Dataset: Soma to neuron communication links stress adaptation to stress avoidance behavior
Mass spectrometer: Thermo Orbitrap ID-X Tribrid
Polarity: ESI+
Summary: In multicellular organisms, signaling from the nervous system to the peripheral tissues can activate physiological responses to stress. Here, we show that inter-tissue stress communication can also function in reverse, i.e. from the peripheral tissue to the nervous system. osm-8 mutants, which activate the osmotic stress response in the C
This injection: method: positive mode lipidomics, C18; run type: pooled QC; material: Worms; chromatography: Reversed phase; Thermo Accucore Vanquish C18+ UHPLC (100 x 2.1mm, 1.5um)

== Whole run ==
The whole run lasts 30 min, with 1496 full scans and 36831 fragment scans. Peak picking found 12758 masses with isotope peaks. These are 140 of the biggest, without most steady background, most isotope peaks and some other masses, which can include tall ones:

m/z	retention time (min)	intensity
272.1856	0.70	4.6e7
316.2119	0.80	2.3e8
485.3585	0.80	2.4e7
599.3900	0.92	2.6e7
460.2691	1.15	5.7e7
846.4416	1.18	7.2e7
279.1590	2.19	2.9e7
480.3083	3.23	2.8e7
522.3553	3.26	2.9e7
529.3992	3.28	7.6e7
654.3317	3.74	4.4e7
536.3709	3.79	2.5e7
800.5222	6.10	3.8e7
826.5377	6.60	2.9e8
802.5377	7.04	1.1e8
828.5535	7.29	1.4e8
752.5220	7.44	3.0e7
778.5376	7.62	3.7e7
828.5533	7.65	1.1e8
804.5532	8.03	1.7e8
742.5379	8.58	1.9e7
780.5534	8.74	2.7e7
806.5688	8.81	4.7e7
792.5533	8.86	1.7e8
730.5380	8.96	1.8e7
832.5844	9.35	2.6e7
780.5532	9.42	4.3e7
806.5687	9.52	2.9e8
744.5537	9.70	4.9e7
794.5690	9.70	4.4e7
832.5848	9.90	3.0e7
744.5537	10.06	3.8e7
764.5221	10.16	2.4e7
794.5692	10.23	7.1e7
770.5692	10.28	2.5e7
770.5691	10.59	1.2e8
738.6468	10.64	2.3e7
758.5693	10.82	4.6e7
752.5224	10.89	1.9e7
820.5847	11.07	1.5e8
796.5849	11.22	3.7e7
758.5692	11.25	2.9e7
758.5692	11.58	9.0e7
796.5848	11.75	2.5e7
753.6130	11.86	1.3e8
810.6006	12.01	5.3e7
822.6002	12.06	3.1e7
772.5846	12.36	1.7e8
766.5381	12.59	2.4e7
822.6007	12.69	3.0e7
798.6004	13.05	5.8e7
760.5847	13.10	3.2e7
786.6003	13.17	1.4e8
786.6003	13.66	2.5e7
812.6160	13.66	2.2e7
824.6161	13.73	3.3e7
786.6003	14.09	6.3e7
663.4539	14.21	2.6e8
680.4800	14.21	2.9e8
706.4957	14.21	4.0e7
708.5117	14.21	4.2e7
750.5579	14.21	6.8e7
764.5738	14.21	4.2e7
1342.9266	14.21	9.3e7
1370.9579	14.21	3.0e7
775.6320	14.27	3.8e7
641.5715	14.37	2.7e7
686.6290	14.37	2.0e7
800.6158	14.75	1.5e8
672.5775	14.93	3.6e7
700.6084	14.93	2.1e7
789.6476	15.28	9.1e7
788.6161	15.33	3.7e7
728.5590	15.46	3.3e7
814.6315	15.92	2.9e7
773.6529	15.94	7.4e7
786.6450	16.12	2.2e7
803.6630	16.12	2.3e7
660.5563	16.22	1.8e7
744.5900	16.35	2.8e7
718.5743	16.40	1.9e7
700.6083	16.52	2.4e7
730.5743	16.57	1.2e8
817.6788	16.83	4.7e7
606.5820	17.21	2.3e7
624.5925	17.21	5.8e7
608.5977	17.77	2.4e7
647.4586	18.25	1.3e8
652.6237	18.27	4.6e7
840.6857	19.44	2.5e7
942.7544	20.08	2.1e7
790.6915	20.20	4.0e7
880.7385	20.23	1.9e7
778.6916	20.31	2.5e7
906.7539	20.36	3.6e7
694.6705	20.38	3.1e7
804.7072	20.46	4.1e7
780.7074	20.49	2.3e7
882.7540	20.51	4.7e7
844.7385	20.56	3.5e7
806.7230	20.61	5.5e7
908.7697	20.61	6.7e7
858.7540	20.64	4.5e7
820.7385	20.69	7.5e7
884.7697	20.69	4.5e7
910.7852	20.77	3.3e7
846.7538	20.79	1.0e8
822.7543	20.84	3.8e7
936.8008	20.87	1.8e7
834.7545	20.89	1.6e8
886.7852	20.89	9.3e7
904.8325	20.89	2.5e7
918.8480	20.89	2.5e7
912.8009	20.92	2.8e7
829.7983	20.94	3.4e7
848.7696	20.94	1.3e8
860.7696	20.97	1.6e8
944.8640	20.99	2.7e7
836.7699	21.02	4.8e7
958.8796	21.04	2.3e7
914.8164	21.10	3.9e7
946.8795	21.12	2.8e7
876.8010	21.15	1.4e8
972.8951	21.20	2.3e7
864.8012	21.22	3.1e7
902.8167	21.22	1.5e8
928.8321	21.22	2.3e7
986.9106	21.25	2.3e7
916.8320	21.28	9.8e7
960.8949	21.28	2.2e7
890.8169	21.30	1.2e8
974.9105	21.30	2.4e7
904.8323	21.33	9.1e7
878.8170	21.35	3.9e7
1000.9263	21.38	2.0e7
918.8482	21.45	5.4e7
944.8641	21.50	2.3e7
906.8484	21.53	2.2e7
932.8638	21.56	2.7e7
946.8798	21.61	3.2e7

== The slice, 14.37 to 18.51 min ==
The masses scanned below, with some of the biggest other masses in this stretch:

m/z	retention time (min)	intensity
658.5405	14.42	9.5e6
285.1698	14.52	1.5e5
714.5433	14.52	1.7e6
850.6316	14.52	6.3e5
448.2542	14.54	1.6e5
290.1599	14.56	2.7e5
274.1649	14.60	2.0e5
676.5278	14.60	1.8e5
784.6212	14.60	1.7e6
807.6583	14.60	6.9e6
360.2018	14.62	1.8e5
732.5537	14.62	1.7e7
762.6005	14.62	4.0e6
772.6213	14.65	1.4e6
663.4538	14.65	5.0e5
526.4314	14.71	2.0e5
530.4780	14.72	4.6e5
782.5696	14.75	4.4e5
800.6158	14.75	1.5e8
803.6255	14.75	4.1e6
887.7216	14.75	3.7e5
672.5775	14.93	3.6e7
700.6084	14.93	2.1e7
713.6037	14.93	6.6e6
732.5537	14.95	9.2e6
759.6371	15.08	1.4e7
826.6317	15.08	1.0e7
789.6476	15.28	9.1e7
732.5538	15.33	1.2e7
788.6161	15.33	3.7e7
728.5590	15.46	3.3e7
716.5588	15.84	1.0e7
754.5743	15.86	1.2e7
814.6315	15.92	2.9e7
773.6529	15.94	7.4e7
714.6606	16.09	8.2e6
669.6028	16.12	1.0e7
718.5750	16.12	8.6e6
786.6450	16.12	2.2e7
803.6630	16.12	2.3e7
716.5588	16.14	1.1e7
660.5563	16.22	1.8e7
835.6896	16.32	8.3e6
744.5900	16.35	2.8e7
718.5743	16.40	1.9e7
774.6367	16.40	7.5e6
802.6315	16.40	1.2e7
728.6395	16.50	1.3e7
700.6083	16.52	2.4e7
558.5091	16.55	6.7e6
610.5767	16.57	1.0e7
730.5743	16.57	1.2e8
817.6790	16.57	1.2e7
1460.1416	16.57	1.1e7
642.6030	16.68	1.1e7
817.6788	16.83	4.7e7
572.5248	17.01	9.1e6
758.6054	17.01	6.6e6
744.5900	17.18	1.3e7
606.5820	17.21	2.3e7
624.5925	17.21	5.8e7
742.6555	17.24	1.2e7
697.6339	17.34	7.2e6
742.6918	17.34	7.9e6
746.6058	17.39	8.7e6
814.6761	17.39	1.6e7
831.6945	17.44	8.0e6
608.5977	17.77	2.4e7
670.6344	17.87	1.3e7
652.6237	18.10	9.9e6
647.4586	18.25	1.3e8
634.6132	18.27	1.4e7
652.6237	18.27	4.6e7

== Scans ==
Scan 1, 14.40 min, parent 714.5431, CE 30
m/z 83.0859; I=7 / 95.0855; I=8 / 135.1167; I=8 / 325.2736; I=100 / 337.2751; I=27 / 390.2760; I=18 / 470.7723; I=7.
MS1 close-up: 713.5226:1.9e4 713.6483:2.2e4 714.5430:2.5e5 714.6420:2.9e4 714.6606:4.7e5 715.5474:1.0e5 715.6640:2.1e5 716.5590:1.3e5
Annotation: Composition C40H77NO7P+; not identified further. Estimated probability 0.99.
Peak assignments:
83.0859 = C6H11+
95.0855 = C7H11+
135.1167 = C10H15+
325.2736 = C20H37O3+
337.2751 = C24H35N+•
390.2760 = C20H41NO4P+

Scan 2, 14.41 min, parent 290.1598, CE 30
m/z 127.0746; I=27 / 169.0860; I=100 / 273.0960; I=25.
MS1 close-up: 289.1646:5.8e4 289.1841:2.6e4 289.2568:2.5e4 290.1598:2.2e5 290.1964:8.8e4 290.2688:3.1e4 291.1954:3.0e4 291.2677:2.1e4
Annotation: Composition C13H24NO6+; not identified further. Estimated probability 0.91.
Peak assignments:
127.0746 = C7H11O2+
169.0860 = C9H13O3+

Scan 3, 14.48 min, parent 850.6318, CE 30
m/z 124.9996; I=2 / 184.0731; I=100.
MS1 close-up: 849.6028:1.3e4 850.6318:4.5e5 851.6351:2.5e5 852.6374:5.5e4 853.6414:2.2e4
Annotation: Ion C49H89NO8P+, likely [M+H]+ of C49H88NO8P; structure open. Estimated probability 0.93. Likely class: Glycerophospholipids.
Peak assignments:
184.0731 = C5H15NO4P+

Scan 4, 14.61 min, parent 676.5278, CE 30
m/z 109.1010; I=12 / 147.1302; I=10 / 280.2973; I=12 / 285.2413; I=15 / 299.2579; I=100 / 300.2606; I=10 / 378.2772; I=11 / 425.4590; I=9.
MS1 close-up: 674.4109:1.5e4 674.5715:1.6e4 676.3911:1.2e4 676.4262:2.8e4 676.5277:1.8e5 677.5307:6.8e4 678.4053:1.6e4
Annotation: Ion C37H75NO7P+, likely [M+H]+ of C37H74NO7P; structure open. Estimated probability 0.96. Likely class: Glycerophospholipids.
Peak assignments:
109.1010 = C8H13+
285.2413 = C17H33O3+
299.2579 = C18H35O3+
378.2772 = C19H41NO4P+

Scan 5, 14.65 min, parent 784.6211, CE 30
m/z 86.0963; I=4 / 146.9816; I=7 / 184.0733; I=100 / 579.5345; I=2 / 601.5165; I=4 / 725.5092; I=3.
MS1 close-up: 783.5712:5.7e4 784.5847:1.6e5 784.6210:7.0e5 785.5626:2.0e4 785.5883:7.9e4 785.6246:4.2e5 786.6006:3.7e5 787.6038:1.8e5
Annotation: Ion C45H87NO7P+, likely [M+H]+ of C45H86NO7P; structure open. Estimated probability 0.93. Likely class: Glycerophospholipids.
Peak assignments:
86.0963 = C5H12N+
184.0733 = C5H15NO4P+

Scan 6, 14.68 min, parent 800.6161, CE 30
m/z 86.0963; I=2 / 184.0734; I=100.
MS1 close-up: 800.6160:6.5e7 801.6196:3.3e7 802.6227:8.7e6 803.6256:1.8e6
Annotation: Ion C45H87NO8P+, likely [M+H]+ of C45H86NO8P; structure open. Estimated probability 0.98.
Peak assignments:
184.0734 = C5H15NO4P+

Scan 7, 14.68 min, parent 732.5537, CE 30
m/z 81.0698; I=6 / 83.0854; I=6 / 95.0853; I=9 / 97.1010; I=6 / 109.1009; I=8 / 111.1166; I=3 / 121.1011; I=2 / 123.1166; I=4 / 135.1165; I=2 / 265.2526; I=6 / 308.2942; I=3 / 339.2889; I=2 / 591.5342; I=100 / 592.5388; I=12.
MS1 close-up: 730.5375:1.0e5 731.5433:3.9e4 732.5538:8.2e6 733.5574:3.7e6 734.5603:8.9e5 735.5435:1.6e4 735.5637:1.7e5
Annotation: Fragments are those of a phosphatidylethanolamine. Mass fits PE 35:1, C40H78NO8P, as [M+H]+. Only the total of carbons and double bonds is known.
Peak assignments:
81.0698 = C6H9+
83.0854 = C6H11+
95.0853 = C7H11+
97.1010 = C7H13+
109.1009 = C8H13+
123.1166 = C9H15+
265.2526 = C18H33O+
591.5342 = C38H71O4+

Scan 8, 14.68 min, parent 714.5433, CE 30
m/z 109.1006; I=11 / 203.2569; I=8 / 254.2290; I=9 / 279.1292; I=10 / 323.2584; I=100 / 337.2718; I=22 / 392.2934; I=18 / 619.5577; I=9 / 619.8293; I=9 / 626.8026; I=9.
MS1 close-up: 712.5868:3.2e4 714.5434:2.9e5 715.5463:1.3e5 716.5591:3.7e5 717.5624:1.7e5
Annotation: Composition C40H77NO7P+; not identified further. Estimated probability 1.00. Likely class: Glycerophospholipids.
Peak assignments:
109.1006 = C8H13+
323.2584 = C20H35O3+
392.2934 = C27H38NO+

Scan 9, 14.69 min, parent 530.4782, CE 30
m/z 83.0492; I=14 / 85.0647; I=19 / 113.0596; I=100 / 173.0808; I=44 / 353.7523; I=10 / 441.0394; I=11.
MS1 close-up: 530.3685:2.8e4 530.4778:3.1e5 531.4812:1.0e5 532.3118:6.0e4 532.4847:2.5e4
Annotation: Ion C31H64NO5+, likely [M+NH4]+ of C31H60O5; structure open. Estimated probability 0.88.
Peak assignments:
83.0492 = C5H7O+
85.0647 = C5H9O+
113.0596 = C6H9O2+
173.0808 = C8H13O4+

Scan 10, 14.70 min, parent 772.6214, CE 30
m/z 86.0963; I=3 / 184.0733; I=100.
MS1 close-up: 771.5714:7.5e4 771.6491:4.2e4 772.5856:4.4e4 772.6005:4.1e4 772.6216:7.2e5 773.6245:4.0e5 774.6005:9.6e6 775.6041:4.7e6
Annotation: Lipid PC O-36:2 (C44H86NO7P, [M+H]+); chains and positions are not fixed. Estimated probability 0.96.
Peak assignments:
184.0733 = C5H15NO4P+

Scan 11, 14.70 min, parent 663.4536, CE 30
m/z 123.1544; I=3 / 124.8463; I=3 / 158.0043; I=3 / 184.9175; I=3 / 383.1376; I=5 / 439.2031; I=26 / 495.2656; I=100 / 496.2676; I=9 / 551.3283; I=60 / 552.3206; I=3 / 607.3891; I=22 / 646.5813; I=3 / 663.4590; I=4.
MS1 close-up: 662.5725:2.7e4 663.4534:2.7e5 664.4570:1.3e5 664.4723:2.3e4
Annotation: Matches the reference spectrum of Tris(2,4-di-tert-butylphenyl)phosphate. Formula C42H63O4P, ion [M+H]+, structure CC(C)(C)c1ccc(OP(=O)(Oc2ccc(C(C)(C)C)cc2C(C)(C)C)Oc2ccc(C(C)(C)C)cc2C(C)(C)C)c(C(C)(C)C)c1. A positional isomer or stereoisomer could give the same spectrum. Compound class: Organic acids and derivatives / Organic phosphoric acids and derivatives.
Peak assignments:
439.2031 = C26H32O4P+
495.2656 = C30H40O4P+
551.3283 = C34H48O4P+
607.3891 = C38H56O4P+ loss of C4H8
663.4590 = C42H64O4P+ precursor

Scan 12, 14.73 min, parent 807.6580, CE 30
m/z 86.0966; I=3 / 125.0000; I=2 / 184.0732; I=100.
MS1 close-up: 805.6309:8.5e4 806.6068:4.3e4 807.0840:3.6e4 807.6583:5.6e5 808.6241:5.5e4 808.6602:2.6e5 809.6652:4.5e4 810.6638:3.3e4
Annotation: Composition C44H92N2O8P+; not identified further. Estimated probability 1.00.
Peak assignments:
184.0732 = C5H15NO4P+

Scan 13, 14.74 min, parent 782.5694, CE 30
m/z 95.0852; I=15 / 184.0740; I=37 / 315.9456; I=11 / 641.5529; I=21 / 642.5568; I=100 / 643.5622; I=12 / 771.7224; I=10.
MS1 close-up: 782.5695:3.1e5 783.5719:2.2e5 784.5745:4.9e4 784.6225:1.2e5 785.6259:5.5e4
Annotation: Composition C44H81NO8P+; not identified further. Estimated probability 0.97. Likely class: Glycerophospholipids.
Peak assignments:
95.0852 = C7H11+
642.5568 = C38H77NO4P+

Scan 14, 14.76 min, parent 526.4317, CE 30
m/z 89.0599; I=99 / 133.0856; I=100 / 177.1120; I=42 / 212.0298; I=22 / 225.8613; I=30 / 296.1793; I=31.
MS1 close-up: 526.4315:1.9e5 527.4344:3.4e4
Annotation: Ion C27H60NO8+, likely [M+NH4]+ of C27H56O8; structure open. Estimated probability 0.92. Likely class: Organooxygen compounds.
Chance of each structure for C27H56O8 [M+NH4]+:
CCCCCCCCCCCCCOCCOCCOCCOCCOCCOCCOCCO: 0.19
CCCCCCCCCCCC(C)OCCOCCOCCOCCOCCOCCOCCO (in silico): 0.10
none of these: 0.71

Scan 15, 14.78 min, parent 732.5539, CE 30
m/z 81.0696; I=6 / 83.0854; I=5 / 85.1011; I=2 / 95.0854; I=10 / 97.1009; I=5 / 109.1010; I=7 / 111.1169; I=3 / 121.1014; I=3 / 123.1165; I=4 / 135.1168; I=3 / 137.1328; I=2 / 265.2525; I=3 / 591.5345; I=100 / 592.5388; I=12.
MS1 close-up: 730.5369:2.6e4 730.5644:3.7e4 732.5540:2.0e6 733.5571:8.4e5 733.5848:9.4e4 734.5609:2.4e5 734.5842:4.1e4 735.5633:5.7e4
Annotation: [M+H]+ of PE 35:1, C40H78NO8P (rule-based lipid annotation).
Peak assignments:
81.0696 = C6H9+
83.0854 = C6H11+
95.0854 = C7H11+
97.1009 = C7H13+
109.1010 = C8H13+
123.1165 = C9H15+
591.5345 = C38H71O4+

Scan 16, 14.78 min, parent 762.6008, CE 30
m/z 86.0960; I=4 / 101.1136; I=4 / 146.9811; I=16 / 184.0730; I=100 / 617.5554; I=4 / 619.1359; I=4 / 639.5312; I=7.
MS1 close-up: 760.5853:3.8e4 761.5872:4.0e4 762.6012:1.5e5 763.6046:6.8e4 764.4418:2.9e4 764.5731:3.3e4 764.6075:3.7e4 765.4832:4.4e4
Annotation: Lipid PC 34:0 (C42H84NO8P, [M+H]+); chains and positions are not fixed. Estimated probability 0.99.
Peak assignments:
184.0730 = C5H15NO4P+
639.5312 = C35H76O7P+

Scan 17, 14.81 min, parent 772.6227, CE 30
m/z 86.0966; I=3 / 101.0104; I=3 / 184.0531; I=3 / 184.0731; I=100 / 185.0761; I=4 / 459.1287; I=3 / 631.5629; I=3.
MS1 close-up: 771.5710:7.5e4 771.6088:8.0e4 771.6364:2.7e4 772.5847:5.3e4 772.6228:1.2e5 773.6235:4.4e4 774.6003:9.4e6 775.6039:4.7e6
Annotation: Level 3: PC O-36:2 | C44H86NO7P | [M+H]+. Only the total of carbons and double bonds is known.
Peak assignments:
184.0731 = C5H15NO4P+

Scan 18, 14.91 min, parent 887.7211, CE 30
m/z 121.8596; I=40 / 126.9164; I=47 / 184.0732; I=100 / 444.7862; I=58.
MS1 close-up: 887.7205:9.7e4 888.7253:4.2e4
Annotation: Ion C50H100N2O8P+, likely [M+NH4]+ of C50H96NO8P; structure open. Much of the strong signal is not assigned to this ion.

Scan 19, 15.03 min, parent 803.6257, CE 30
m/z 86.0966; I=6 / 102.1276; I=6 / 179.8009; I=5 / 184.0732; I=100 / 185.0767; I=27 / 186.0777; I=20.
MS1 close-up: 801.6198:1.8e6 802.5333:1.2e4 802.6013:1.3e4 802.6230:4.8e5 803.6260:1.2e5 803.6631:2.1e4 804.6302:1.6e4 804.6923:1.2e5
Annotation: Tentative composition C44H88N2O8P+. Another ion of the same compound would help confirm this. Estimated probability 0.60.
Peak assignments:
86.0966 = C5H12N+
102.1276 = C6H16N+
184.0732 = C5H15NO4P+

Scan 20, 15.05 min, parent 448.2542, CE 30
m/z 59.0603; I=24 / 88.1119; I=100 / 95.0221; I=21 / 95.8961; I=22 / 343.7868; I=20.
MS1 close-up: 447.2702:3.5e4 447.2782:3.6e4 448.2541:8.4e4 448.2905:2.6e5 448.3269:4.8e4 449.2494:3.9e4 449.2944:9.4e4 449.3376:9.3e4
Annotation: Fragments with one fitting formula: 88.1119 C5H14N+, 59.0603 C2H7N2+. The spectrum may be mixed.

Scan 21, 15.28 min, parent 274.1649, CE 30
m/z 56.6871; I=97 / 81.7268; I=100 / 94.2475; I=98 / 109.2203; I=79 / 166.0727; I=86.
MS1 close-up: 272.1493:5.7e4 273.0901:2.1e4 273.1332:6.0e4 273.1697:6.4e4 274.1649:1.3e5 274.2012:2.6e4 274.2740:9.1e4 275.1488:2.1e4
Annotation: Tentative composition C13H24NO5+. This scan alone may not settle the call. Much of the strong signal is not assigned to this ion.

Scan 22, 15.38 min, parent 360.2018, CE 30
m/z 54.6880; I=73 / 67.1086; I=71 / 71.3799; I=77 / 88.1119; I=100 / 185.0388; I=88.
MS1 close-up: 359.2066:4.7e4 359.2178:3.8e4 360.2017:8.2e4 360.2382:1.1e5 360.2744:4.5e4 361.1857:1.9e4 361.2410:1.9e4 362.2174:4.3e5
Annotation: Tentative composition C17H30NO7+. Another ion of the same compound would help confirm this. Much of the strong signal is not assigned to this ion. The spectrum may be mixed.

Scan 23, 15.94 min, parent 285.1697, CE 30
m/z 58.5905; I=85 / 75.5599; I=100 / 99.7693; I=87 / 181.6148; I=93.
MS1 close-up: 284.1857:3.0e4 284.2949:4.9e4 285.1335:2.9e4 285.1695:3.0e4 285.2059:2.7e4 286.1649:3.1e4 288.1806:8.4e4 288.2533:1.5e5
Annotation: Tentative composition C15H25O5+. Another ion of the same compound would help confirm this. Much of the strong signal is not assigned to this ion. The spectrum may be mixed.

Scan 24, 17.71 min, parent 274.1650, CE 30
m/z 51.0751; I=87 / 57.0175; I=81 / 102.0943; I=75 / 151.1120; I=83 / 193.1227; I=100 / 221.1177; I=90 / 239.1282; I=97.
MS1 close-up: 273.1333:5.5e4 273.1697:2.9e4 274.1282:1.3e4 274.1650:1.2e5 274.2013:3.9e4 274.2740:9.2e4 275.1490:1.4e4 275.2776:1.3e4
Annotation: Tentative composition C13H24NO5+. This scan alone may not settle the call. Estimated probability 0.77. The spectrum may be mixed.
Peak assignments:
151.1120 = C10H15O+
193.1227 = C12H17O2+
221.1177 = C13H17O3+ loss of 2 H2O + NH3
239.1282 = C13H19O4+ loss of H2O + NH3

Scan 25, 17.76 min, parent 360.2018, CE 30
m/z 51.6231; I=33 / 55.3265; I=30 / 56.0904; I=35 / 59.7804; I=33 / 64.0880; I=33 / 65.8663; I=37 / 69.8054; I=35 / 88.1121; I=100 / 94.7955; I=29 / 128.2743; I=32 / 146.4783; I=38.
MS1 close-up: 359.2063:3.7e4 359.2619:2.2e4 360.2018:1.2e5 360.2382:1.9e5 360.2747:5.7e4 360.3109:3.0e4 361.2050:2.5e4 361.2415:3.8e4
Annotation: Tentative composition C17H30NO7+. Another ion of the same compound would help confirm this. Much of the strong signal is not assigned to this ion. The spectrum may be mixed.

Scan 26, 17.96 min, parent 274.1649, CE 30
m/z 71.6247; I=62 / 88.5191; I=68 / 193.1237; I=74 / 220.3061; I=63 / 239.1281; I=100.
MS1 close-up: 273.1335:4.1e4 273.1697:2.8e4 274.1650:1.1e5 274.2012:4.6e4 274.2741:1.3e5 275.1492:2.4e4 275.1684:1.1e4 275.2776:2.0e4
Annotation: Composition C13H24NO5+; not identified further. This scan alone may not settle the call. The spectrum may be mixed.

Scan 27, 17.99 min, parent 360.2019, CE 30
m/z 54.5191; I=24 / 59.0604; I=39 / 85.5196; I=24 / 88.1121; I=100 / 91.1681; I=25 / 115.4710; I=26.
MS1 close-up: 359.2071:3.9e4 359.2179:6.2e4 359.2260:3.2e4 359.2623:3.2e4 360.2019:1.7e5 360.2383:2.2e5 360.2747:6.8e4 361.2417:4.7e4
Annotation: Tentative composition C17H30NO7+. Another ion of the same compound would help confirm this. Much of the strong signal is not assigned to this ion. The spectrum may be mixed.

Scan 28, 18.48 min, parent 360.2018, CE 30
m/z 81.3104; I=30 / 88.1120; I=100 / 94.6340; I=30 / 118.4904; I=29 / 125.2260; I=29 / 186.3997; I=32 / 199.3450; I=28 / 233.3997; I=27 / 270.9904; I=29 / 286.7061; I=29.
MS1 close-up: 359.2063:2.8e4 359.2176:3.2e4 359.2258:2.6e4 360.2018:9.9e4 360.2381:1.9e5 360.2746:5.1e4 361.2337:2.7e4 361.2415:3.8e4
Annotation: Tentative composition C17H30NO7+. Another ion of the same compound would help confirm this. Much of the strong signal is not assigned to this ion. The spectrum may be mixed.

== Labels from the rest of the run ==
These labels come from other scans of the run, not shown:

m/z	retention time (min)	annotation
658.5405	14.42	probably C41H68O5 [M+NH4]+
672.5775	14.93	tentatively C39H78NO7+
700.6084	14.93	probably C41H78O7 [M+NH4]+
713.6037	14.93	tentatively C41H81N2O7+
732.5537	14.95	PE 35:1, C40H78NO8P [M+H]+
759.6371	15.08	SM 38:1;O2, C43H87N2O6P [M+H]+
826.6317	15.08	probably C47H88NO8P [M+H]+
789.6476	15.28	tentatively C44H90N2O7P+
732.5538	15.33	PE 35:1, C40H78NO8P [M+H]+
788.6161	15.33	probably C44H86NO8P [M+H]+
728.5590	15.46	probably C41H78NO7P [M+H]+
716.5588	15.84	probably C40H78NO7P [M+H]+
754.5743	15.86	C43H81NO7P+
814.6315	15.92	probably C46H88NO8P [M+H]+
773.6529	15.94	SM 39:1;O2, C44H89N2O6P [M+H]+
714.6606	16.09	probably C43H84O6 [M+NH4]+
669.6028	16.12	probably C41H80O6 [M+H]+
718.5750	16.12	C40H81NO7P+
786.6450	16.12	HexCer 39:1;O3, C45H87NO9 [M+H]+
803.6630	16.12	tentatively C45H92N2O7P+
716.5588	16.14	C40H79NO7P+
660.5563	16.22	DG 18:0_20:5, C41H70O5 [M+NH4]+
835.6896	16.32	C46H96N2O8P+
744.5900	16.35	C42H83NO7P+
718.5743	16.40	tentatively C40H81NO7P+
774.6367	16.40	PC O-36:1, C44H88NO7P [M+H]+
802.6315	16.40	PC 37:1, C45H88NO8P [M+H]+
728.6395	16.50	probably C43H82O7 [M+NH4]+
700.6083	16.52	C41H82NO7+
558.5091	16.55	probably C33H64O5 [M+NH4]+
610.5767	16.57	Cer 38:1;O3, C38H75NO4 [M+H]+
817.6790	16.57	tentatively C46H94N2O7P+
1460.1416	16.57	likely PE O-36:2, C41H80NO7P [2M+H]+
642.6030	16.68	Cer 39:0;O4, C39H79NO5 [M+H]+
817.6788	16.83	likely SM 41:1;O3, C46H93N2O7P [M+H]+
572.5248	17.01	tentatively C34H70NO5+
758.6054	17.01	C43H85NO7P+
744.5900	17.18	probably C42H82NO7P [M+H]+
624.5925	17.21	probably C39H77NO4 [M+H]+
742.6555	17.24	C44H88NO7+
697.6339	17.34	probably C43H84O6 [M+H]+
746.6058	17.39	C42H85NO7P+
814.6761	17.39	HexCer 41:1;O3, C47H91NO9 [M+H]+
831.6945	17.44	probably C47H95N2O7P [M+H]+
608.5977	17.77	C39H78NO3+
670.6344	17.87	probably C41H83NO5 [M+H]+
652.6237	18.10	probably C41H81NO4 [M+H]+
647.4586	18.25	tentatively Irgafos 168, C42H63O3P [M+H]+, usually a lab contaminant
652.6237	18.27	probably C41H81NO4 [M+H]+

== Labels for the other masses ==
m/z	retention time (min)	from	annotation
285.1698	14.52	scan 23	tentatively C15H25O5+ (the spectrum may be mixed)
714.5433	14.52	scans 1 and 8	C40H77NO7P+
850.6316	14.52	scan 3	probably C49H88NO8P [M+H]+
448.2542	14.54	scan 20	no label
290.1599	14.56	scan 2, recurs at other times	C13H24NO6+ (perhaps background, or a peak's tail)
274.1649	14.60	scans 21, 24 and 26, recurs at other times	tentatively C13H24NO5+ (the spectrum may be mixed) (perhaps background, or a peak's tail)
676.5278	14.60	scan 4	probably C37H74NO7P [M+H]+
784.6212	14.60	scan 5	probably C45H86NO7P [M+H]+
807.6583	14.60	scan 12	C44H92N2O8P+
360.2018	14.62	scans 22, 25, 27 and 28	tentatively C17H30NO7+ (the spectrum may be mixed)
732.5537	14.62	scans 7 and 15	PE 35:1, C40H78NO8P [M+H]+
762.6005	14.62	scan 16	PC 34:0, C42H84NO8P [M+H]+
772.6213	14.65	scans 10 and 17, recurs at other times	PC O-36:2, C44H86NO7P [M+H]+ (perhaps background, or a peak's tail)
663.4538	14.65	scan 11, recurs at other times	putatively Tris(2,4-di-tert-butylphenyl)phosphate, C42H63O4P [M+H]+, usually a lab contaminant (perhaps background, or a peak's tail)
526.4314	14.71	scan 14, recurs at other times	probably C27H56O8 [M+NH4]+ (perhaps background, or a peak's tail)
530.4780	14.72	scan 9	probably C31H60O5 [M+NH4]+
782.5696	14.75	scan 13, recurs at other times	C44H81NO8P+ (perhaps background, or a peak's tail)
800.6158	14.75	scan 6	probably C45H86NO8P [M+H]+
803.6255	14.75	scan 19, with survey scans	probably an isotope peak of 800.6158, and not the ion that its scan alone suggests
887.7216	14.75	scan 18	probably C50H96NO8P [M+NH4]+ (the spectrum may be mixed)
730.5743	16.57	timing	probably [M+H]+ of the molecule that gives 1460.1416 (likely PE O-36:2)
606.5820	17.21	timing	probably [M+H-H2O]+ of the molecule that gives 624.5925 (C39H77NO4)
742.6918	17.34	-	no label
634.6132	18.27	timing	probably [M+H-H2O]+ of the molecule that gives 652.6237 (C41H81NO4)

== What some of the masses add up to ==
- At 16.57 min, 2 masses probably come from one molecule, likely PE O-36:2 (C41H80NO7P): 1460.1416 [2M+H]+ and 730.5743 [M+H]+.
- At 17.21 min, 2 masses probably come from one molecule, C39H77NO4: 624.5925 [M+H]+ and 606.5820 [M+H-H2O]+.
- At 18.27 min, 2 masses probably come from one molecule, C41H81NO4: 652.6237 [M+H]+ and 634.6132 [M+H-H2O]+.